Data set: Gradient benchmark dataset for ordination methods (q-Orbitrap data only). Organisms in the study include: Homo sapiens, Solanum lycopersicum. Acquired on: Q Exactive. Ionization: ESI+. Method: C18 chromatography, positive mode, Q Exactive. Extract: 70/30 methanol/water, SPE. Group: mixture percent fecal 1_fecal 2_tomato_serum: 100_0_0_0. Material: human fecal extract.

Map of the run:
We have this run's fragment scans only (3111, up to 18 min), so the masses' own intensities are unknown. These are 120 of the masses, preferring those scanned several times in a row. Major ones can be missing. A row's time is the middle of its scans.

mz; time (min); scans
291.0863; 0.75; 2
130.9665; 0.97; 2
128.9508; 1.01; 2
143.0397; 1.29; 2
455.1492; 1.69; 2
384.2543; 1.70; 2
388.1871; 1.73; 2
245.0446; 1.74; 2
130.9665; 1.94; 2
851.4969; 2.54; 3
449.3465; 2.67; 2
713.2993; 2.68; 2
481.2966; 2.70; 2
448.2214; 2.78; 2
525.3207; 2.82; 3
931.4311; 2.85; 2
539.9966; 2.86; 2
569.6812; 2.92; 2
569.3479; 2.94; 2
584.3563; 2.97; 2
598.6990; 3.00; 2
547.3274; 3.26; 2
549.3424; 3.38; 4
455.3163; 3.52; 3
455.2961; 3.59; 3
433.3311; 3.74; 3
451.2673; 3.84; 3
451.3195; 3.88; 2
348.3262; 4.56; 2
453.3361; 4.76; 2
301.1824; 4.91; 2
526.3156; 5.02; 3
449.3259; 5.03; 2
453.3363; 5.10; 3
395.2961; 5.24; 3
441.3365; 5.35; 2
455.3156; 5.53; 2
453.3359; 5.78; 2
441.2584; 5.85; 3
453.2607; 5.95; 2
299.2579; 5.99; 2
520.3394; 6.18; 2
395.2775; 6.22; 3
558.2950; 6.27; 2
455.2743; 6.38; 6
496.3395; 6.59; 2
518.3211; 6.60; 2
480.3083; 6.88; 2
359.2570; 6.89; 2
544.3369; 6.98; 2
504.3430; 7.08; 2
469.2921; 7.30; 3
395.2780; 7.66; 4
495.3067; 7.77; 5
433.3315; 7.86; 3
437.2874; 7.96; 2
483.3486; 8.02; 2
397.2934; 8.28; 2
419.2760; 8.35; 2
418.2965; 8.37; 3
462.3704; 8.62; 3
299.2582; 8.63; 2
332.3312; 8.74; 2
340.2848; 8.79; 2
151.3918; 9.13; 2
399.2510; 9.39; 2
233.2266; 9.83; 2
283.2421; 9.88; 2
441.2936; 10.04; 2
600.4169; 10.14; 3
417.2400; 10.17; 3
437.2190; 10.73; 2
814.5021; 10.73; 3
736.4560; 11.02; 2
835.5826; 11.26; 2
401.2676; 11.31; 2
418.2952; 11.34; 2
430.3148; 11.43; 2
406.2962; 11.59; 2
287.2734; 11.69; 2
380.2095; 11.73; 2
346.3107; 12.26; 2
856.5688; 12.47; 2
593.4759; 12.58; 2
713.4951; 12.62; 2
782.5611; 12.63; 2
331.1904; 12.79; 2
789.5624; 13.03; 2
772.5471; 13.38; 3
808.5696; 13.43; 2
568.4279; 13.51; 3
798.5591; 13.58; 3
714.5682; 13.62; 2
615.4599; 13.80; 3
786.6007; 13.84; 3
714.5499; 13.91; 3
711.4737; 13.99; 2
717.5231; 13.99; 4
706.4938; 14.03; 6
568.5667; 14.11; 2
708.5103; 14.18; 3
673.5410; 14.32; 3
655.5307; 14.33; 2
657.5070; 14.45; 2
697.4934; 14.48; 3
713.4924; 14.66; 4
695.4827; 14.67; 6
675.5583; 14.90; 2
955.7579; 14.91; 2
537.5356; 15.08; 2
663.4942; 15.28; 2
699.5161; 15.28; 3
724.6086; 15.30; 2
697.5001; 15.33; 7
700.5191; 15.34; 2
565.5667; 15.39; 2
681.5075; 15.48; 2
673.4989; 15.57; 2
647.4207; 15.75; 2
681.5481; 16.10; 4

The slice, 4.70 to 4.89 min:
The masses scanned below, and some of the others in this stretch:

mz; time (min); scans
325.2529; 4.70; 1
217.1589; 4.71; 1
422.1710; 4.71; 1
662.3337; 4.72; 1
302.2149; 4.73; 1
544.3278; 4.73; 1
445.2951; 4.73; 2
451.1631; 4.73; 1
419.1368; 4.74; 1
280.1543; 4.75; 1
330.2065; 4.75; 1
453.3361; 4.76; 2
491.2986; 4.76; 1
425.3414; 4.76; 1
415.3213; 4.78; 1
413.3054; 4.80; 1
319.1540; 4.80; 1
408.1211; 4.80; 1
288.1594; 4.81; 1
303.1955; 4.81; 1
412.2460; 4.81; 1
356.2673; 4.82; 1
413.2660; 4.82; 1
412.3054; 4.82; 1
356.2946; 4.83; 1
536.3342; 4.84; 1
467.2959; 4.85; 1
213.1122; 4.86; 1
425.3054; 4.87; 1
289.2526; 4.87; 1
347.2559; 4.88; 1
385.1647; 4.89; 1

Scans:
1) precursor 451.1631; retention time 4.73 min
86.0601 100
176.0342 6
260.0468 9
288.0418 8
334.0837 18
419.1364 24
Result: Ion C22H28ClN2O6+, likely [M+H]+ of C22H27ClN2O6; structure open. Confidence 0.99.
Annotated peaks:
419.1364 = C21H24ClN2O5+ loss of CH4O
334.0837 = C17H17ClNO4+
288.0418 = C15H11ClNO3+
260.0468 = C14H11ClNO2+
176.0342 = C9H6NO3+
86.0601 = C4H8NO+
Candidates for C22H27ClN2O6 [M+H]+, with the chance of each:
CCOC(=O)C1=C(COCCNC(C)=O)N=C(C)C(C(=O)OC)C1c1ccccc1Cl (in silico) 0.22
other 0.78

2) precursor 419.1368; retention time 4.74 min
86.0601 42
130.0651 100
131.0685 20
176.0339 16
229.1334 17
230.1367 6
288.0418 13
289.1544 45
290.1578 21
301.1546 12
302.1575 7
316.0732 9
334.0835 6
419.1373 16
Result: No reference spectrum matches. No confident formula. Small ions: 130.0651 C9H8N+, 86.0601 C4H8NO+.

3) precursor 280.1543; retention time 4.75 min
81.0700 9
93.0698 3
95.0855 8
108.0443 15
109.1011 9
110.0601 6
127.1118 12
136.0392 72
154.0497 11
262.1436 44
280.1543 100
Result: The ion is C15H22NO4+. Confidence 1.00. Class: Benzene and substituted derivatives.
Annotated peaks:
280.1543 = precursor
262.1436 = C15H20NO3+ loss of H2O
154.0497 = C7H8NO3+
136.0392 = C7H6NO2+
127.1118 = C8H15O+
110.0601 = C6H8NO+
109.1011 = C8H13+
108.0443 = C6H6NO+
95.0855 = C7H11+
93.0698 = C7H9+
81.0700 = C6H9+

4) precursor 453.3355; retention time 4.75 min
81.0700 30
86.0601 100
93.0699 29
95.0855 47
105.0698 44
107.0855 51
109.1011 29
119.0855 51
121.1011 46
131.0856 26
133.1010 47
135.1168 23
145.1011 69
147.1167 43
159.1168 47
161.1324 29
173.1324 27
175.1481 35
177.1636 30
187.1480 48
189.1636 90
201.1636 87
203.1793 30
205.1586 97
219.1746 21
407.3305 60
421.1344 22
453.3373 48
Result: The ion is C30H45O3+. Confidence 0.99. Class: Prenol lipids.
Annotated peaks:
453.3373 = precursor
407.3305 = C29H43O+ loss of CH2O2
219.1746 = C15H23O+
205.1586 = C14H21O+
203.1793 = C15H23+
201.1636 = C15H21+
189.1636 = C14H21+
187.1480 = C14H19+
177.1636 = C13H21+
175.1481 = C13H19+
173.1324 = C13H17+
161.1324 = C12H17+
159.1168 = C12H15+
147.1167 = C11H15+
145.1011 = C11H13+
131.0856 = C10H11+
119.0855 = C9H11+
109.1011 = C8H13+
107.0855 = C8H11+
105.0698 = C8H9+
95.0855 = C7H11+
93.0699 = C7H9+
81.0700 = C6H9+

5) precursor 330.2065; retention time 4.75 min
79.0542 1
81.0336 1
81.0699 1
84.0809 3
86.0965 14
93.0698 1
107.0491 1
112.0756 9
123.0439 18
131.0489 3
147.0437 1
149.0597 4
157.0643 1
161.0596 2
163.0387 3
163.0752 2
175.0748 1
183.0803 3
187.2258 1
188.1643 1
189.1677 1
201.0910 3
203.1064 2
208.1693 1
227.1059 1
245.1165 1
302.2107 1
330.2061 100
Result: Ion C20H28NO3+, likely [M+H]+ of C20H27NO3; structure open. Confidence 0.78. Class: Piperidines.
Annotated peaks:
330.2061 = precursor
302.2107 = C19H28NO2+ loss of CO
245.1165 = C15H17O3+ loss of C5H11N
227.1059 = C15H15O2+
208.1693 = C13H22NO+
203.1064 = C13H15O2+
201.0910 = C13H13O2+
188.1643 = C10H22NO2+
183.0803 = C13H11O+
175.0748 = C11H11O2+
163.0752 = C10H11O2+
163.0387 = C9H7O3+
161.0596 = C10H9O2+
157.0643 = C11H9O+
149.0597 = C9H9O2+
147.0437 = C9H7O2+
131.0489 = C9H7O+
123.0439 = C7H7O2+
112.0756 = C6H10NO+
107.0491 = C7H7O+
93.0698 = C7H9+
86.0965 = C5H12N+
84.0809 = C5H10N+
81.0699 = C6H9+
81.0336 = C5H5O+
79.0542 = C6H7+
Candidates for C20H27NO3 [M+H]+, with the chance of each:
O=C(C=CC=CCCCCc1ccc(O)c(O)c1)N1CCCCC1 (in silico) 0.18
other 0.82

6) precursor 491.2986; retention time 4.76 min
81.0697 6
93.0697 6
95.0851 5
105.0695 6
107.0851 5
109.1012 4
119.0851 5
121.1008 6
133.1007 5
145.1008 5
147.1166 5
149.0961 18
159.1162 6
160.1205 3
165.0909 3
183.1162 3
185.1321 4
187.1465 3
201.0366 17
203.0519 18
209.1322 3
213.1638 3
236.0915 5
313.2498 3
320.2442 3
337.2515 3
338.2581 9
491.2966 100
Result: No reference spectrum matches. No confident formula. Small ions: 149.0961 C10H13O+, 147.1166 C11H15+, 145.1008 C11H13+, 119.0851 C9H11+, 109.1012 C8H13+, 107.0851 C8H11+, 105.0695 C8H9+, 95.0851 C7H11+, 93.0697 C7H9+, 81.0697 C6H9+.

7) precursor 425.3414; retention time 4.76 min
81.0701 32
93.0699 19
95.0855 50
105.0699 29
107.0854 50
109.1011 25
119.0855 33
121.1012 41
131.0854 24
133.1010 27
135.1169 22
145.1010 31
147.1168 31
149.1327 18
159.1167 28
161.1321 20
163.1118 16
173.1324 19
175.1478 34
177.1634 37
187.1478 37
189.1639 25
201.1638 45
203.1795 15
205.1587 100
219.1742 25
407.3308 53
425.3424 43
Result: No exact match. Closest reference: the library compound, CC(=CCCC(C)C1CCC2(C)C3=CCC4C(C)(C)C(=O)CCC4(C)C3CCC12C)C(=O)O ([M+H]+ 455.3520), shifted by -30.0106 (-CH2O). Ion C29H45O2+, neutral C29H44O2. The link is tentative.
Annotated peaks:
425.3424 = precursor
407.3308 = C29H43O+ loss of H2O
219.1742 = C15H23O+
205.1587 = C14H21O+
203.1795 = C15H23+
201.1638 = C15H21+
189.1639 = C14H21+
187.1478 = C14H19+
177.1634 = C13H21+
175.1478 = C13H19+
173.1324 = C13H17+
161.1321 = C12H17+
159.1167 = C12H15+
149.1327 = C11H17+
147.1168 = C11H15+
145.1010 = C11H13+
131.0854 = C10H11+
119.0855 = C9H11+
109.1011 = C8H13+
107.0854 = C8H11+
105.0699 = C8H9+
95.0855 = C7H11+
93.0699 = C7H9+
81.0701 = C6H9+

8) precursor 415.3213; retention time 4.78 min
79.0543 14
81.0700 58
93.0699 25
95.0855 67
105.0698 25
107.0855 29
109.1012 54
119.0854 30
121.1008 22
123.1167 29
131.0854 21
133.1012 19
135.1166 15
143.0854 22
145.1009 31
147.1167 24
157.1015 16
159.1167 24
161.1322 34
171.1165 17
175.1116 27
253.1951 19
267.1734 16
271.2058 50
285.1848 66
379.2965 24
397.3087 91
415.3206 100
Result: Level 3: related to the [M+H]+ ion of 7-Oxocholesterol, CC(C)CCCC(C)C1CCC2C3C(=O)C=C4CC(O)CCC4(C)C3CCC12C, with +O -H2 (+13.9793 Da). That gives C27H42O3 ([M+H]+). Treat the relationship as a lead only.
Annotated peaks:
415.3206 = precursor
397.3087 = C27H41O2+ loss of H2O
285.1848 = C19H25O2+
271.2058 = C19H27O+
253.1951 = C19H25+
175.1116 = C12H15O+
171.1165 = C13H15+
159.1167 = C12H15+
157.1015 = C12H13+
147.1167 = C11H15+
145.1009 = C11H13+
131.0854 = C10H11+
119.0854 = C9H11+
109.1012 = C8H13+
107.0855 = C8H11+
105.0698 = C8H9+
95.0855 = C7H11+
93.0699 = C7H9+
81.0700 = C6H9+

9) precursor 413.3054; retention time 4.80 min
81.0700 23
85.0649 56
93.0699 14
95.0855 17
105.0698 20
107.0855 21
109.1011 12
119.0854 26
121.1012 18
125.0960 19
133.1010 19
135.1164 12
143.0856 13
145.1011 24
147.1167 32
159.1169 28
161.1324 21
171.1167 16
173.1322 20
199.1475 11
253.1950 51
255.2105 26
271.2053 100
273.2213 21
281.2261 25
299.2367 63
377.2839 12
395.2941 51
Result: The ion is C27H41O3+. Confidence 0.99. Class: Steroids and steroid derivatives.
Annotated peaks:
395.2941 = C27H39O2+ loss of H2O
377.2839 = C27H37O+ loss of 2 H2O
299.2367 = C21H31O+
281.2261 = C21H29+
273.2213 = C19H29O+
271.2053 = C19H27O+
255.2105 = C19H27+
253.1950 = C19H25+
199.1475 = C15H19+
173.1322 = C13H17+
171.1167 = C13H15+
161.1324 = C12H17+
159.1169 = C12H15+
147.1167 = C11H15+
145.1011 = C11H13+
143.0856 = C11H11+
125.0960 = C8H13O+
119.0854 = C9H11+
109.1011 = C8H13+
107.0855 = C8H11+
105.0698 = C8H9+
95.0855 = C7H11+
93.0699 = C7H9+
85.0649 = C5H9O+
81.0700 = C6H9+
Candidates, with the chance of each:
CC1CCC2(OC1)OC1CC3C4CC(O)C5CC(O)CCC5(C)C4CCC3(C)C1C2(C)O as [M+H-2H2O]+ 0.08
CC1COC23OC4CC5C6CCC7CC(=O)CCC7(C)C6CCC5(C)C4C2(C)C3C1 as [M+H]+ 0.07
other 0.85

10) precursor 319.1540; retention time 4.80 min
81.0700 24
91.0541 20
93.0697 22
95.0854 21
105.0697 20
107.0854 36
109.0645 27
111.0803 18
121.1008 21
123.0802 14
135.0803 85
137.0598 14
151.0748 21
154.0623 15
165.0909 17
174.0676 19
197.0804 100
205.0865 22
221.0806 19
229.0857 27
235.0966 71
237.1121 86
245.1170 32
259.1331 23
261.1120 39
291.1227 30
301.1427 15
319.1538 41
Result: Ion C18H23O5+, likely [M+H]+ of C18H22O5; structure open. Confidence 0.73.
Annotated peaks:
319.1538 = precursor
301.1427 = C18H21O4+ loss of H2O
291.1227 = C16H19O5+ loss of C2H4
261.1120 = C15H17O4+ loss of C3H6O
259.1331 = C16H19O3+ loss of C2H4O2
245.1170 = C15H17O3+ loss of C3H6O2
237.1121 = C13H17O4+ loss of C5H6O
235.0966 = C13H15O4+ loss of C5H8O
229.0857 = C14H13O3+ loss of C4H10O2
221.0806 = C12H13O4+ loss of C6H10O
205.0865 = C12H13O3+
197.0804 = C10H13O4+
174.0676 = C11H10O2+•
165.0909 = C10H13O2+
154.0623 = C8H10O3+•
151.0748 = C9H11O2+
137.0598 = C8H9O2+
135.0803 = C9H11O+
123.0802 = C8H11O+
111.0803 = C7H11O+
109.0645 = C7H9O+
107.0854 = C8H11+
105.0697 = C8H9+
95.0854 = C7H11+
93.0697 = C7H9+
91.0541 = C7H7+
81.0700 = C6H9+

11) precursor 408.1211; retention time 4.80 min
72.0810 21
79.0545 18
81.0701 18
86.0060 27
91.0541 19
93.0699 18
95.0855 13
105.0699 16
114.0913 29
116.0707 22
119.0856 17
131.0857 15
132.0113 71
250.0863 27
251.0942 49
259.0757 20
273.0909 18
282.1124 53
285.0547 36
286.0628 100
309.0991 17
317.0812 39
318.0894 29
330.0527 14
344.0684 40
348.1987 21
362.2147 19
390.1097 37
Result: Ion C20H23ClNO6+, likely [M+H]+ of C20H22ClNO6; structure open. Confidence 0.81.
Annotated peaks:
390.1097 = C20H21ClNO5+ loss of H2O
344.0684 = C18H15ClNO4+
330.0527 = C17H13ClNO4+
318.0894 = C17H17ClNO3+ loss of C3H6O3
317.0812 = C17H16ClNO3+•
309.0991 = C18H15NO4+•
286.0628 = C16H13ClNO2+
285.0547 = C16H12ClNO2+•
282.1124 = C17H16NO3+
273.0909 = C19H13O2+
259.0757 = C18H11O2+
251.0942 = C16H13NO2+•
131.0857 = C10H11+
119.0856 = C9H11+
116.0707 = C5H10NO2+
114.0913 = C6H12NO+
105.0699 = C8H9+
95.0855 = C7H11+
93.0699 = C7H9+
91.0541 = C7H7+
81.0701 = C6H9+
79.0545 = C6H7+
72.0810 = C4H10N+
Candidates for C20H22ClNO6 [M+H]+, with the chance of each:
CCOC(=O)C1C2=COCCN2C(C)=C(C(=O)OC)C1(O)c1ccccc1Cl (in silico) 0.15
other 0.85

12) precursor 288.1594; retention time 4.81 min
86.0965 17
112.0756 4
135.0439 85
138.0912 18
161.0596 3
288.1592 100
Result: Ion C17H22NO3+, likely [M+H]+ of C17H21NO3; structure open. Confidence 1.00. Class: Benzodioxoles.
Annotated peaks:
288.1592 = precursor
161.0596 = C10H9O2+
138.0912 = C8H12NO+
135.0439 = C8H7O2+
112.0756 = C6H10NO+
86.0965 = C5H12N+

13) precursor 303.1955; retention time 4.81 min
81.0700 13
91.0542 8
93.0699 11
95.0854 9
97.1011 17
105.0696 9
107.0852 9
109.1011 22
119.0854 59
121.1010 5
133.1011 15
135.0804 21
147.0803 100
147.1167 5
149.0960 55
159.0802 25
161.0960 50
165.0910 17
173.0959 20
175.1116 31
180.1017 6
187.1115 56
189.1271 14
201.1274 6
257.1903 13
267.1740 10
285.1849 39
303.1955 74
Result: The ion is C19H27O3+. Confidence 1.00.
Annotated peaks:
303.1955 = precursor
285.1849 = C19H25O2+ loss of H2O
267.1740 = C19H23O+ loss of 2 H2O
257.1903 = C18H25O+ loss of CH2O2
201.1274 = C14H17O+
189.1271 = C13H17O+
187.1115 = C13H15O+
175.1116 = C12H15O+
173.0959 = C12H13O+
165.0910 = C10H13O2+
161.0960 = C11H13O+
159.0802 = C11H11O+
149.0960 = C10H13O+
147.1167 = C11H15+
147.0803 = C10H11O+
135.0804 = C9H11O+
119.0854 = C9H11+
109.1011 = C8H13+
107.0852 = C8H11+
105.0696 = C8H9+
97.1011 = C7H13+
95.0854 = C7H11+
93.0699 = C7H9+
91.0542 = C7H7+
81.0700 = C6H9+

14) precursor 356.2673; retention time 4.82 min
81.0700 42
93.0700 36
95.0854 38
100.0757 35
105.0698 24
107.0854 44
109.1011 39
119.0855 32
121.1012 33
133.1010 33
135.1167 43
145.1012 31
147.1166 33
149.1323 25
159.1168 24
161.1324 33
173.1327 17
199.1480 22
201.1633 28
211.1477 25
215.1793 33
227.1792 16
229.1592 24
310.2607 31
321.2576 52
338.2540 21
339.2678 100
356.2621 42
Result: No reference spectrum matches. No confident formula. Losses from the precursor: CH2O2 to 310.2607. Small ions: 173.1327 C13H17+, 161.1324 C12H17+, 159.1168 C12H15+, 149.1323 C11H17+, 147.1166 C11H15+, 145.1012 C11H13+, 119.0855 C9H11+, 109.1011 C8H13+, 107.0854 C8H11+, 105.0698 C8H9+, 100.0757 C5H10NO+, 95.0854 C7H11+, 93.0700 C7H9+, 81.0700 C6H9+.

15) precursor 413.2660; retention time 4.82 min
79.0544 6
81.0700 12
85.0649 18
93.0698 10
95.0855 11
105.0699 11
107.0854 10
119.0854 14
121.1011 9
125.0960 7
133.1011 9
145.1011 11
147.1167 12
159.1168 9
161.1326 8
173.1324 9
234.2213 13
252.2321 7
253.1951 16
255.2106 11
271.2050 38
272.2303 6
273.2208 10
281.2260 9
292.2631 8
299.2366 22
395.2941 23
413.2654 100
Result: Ion C24H38NaO4+, likely [M+Na]+ of C24H38O4; structure open. Confidence 0.76.
Annotated peaks:
413.2654 = precursor
299.2366 = C21H31O+
281.2260 = C21H29+
273.2208 = C19H29O+
271.2050 = C19H27O+
255.2106 = C19H27+
253.1951 = C19H25+
173.1324 = C13H17+
161.1326 = C12H17+
159.1168 = C12H15+
147.1167 = C11H15+
145.1011 = C11H13+
125.0960 = C8H13O+
119.0854 = C9H11+
107.0854 = C8H11+
105.0699 = C8H9+
95.0855 = C7H11+
93.0698 = C7H9+
85.0649 = C5H9O+
81.0700 = C6H9+
79.0544 = C6H7+
Candidates for C24H38O4 [M+Na]+, with the chance of each:
Apocholic acid, CC(CCC(=O)O)C1CCC2=C3CCC4CC(O)CCC4(C)C3CC(O)C21C 0.07
CC(CCC(=O)O)C1CCC2C3CC(=O)C4CC(O)CCC4(C)C3CCC12C 0.04
3a,7k-chenodeoxy-cholic-acid, CC(CCC(=O)O)C1CCC2C3C(=O)CC4CC(O)CCC4(C)C3CCC12C 0.04
other 0.85

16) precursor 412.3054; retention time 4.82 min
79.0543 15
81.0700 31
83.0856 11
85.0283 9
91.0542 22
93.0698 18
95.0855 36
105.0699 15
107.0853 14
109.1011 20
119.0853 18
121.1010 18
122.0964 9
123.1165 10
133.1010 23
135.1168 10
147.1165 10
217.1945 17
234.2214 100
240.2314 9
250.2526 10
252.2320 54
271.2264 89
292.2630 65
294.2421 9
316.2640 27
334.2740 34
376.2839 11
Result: Ion C23H42NO5+, likely [M+H]+ of C23H41NO5; structure open. Confidence 0.91.
Annotated peaks:
376.2839 = C23H38NO3+ loss of 2 H2O
334.2740 = C21H36NO2+ loss of C2H6O3
316.2640 = C21H34NO+
294.2421 = C18H32NO2+
292.2630 = C19H34NO+
271.2264 = C16H31O3+
252.2320 = C16H30NO+
250.2526 = C17H32N+
240.2314 = C15H30NO+
234.2214 = C16H28N+
217.1945 = C16H25+
147.1165 = C11H15+
122.0964 = C8H12N+
119.0853 = C9H11+
109.1011 = C8H13+
107.0853 = C8H11+
105.0699 = C8H9+
95.0855 = C7H11+
93.0698 = C7H9+
91.0542 = C7H7+
85.0283 = C4H5O2+
83.0856 = C6H11+
81.0700 = C6H9+
79.0543 = C6H7+
Candidates for C23H41NO5 [M+H]+, with the chance of each:
CC(=O)NC(COC(C)=O)C(C=CCCCCCCCCCC(C)C)OC(C)=O 0.27
[(E,2S,3R)-2-acetamido-3-acetyloxyheptadec-4-enyl] acetate, CCCCCCCCCCCCC=CC(OC(C)=O)C(COC(C)=O)NC(C)=O 0.04
other 0.69

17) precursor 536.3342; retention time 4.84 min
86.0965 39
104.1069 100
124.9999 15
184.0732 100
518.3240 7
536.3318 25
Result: A weak lead: LPC 18:2;O, C26H50NO8P, [M+H]+. Confidence 0.95.
Annotated peaks:
536.3318 = precursor
518.3240 = C26H49NO7P+ loss of H2O
184.0732 = C5H15NO4P+
124.9999 = C2H6O4P+
104.1069 = C5H14NO+
86.0965 = C5H12N+

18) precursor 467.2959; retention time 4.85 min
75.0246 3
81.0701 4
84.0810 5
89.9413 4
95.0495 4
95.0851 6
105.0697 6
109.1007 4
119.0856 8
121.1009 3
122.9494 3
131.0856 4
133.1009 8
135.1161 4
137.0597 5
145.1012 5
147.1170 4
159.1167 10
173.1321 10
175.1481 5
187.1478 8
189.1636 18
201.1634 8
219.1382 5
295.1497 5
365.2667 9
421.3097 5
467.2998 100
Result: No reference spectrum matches. Ranked ion formulas (unconfirmed): C21H43N2O9+ 0.36. Small ions: 173.1321 C13H17+, 159.1167 C12H15+, 147.1170 C11H15+, 145.1012 C11H13+, 137.0597 C8H9O2+, 131.0856 C10H11+, 119.0856 C9H11+, 109.1007 C8H13+, 105.0697 C8H9+, 95.0851 C7H11+, 95.0495 C6H7O+, 84.0810 C5H10N+, 81.0701 C6H9+.

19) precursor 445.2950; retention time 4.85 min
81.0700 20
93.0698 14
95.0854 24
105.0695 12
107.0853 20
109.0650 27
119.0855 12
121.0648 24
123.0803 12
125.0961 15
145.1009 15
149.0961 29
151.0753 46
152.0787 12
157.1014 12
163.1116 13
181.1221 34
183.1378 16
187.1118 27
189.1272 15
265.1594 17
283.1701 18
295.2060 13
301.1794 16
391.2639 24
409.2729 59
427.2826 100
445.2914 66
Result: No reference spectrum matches. No confident formula. Losses from the precursor: 2 H2O to 409.2729, 3 H2O to 391.2639. Small ions: 163.1116 C11H15O+, 157.1014 C12H13+, 149.0961 C10H13O+, 145.1009 C11H13+, 125.0961 C8H13O+, 123.0803 C8H11O+, 121.0648 C8H9O+, 119.0855 C9H11+, 109.0650 C7H9O+, 107.0853 C8H11+, 105.0695 C8H9+, 95.0854 C7H11+, 93.0698 C7H9+, 81.0700 C6H9+.

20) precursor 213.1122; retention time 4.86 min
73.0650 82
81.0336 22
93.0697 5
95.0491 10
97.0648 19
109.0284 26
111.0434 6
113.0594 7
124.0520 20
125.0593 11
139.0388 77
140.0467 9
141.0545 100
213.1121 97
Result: Ion C11H17O4+, likely [M+H]+ of C11H16O4; structure open. Confidence 0.84.
Annotated peaks:
213.1121 = precursor
141.0545 = C7H9O3+ loss of C4H8O
139.0388 = C7H7O3+ loss of C4H10O
125.0593 = C7H9O2+ loss of C4H8O2
124.0520 = C7H8O2+•
113.0594 = C6H9O2+
111.0434 = C6H7O2+
109.0284 = C6H5O2+
97.0648 = C6H9O+
95.0491 = C6H7O+
93.0697 = C7H9+
81.0336 = C5H5O+
73.0650 = C4H9O+

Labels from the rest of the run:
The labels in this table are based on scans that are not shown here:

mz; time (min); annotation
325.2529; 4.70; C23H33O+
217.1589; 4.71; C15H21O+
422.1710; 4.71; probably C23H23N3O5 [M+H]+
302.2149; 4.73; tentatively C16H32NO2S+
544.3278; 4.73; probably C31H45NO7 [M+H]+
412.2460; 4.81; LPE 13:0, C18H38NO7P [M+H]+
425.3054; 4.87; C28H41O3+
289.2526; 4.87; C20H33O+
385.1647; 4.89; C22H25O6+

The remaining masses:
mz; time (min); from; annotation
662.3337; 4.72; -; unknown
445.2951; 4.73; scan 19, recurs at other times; unknown (perhaps background, or a peak's tail)
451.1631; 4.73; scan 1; probably C22H27ClN2O6 [M+H]+
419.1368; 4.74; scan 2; unknown
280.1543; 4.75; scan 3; C15H22NO4+
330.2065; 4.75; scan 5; probably C20H27NO3 [M+H]+
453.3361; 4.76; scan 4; C30H45O3+
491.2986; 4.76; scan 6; unknown
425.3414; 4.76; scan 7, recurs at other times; probably C29H44O2 [M+H]+ (perhaps background, or a peak's tail)
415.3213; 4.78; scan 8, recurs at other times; probably C27H42O3 [M+H]+ (perhaps background, or a peak's tail)
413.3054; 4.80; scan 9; C27H41O3+
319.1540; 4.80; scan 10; probably C18H22O5 [M+H]+
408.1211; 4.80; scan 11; probably C20H22ClNO6 [M+H]+
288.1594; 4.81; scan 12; probably C17H21NO3 [M+H]+
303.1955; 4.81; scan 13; C19H27O3+
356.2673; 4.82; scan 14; unknown
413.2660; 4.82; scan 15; probably C24H38O4 [M+Na]+
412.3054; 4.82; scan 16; probably C23H41NO5 [M+H]+
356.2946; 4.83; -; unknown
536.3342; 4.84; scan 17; tentatively LPC 18:2;O, C26H50NO8P [M+H]+
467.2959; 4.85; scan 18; unknown
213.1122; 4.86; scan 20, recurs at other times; probably C11H16O4 [M+H]+ (perhaps background, or a peak's tail)
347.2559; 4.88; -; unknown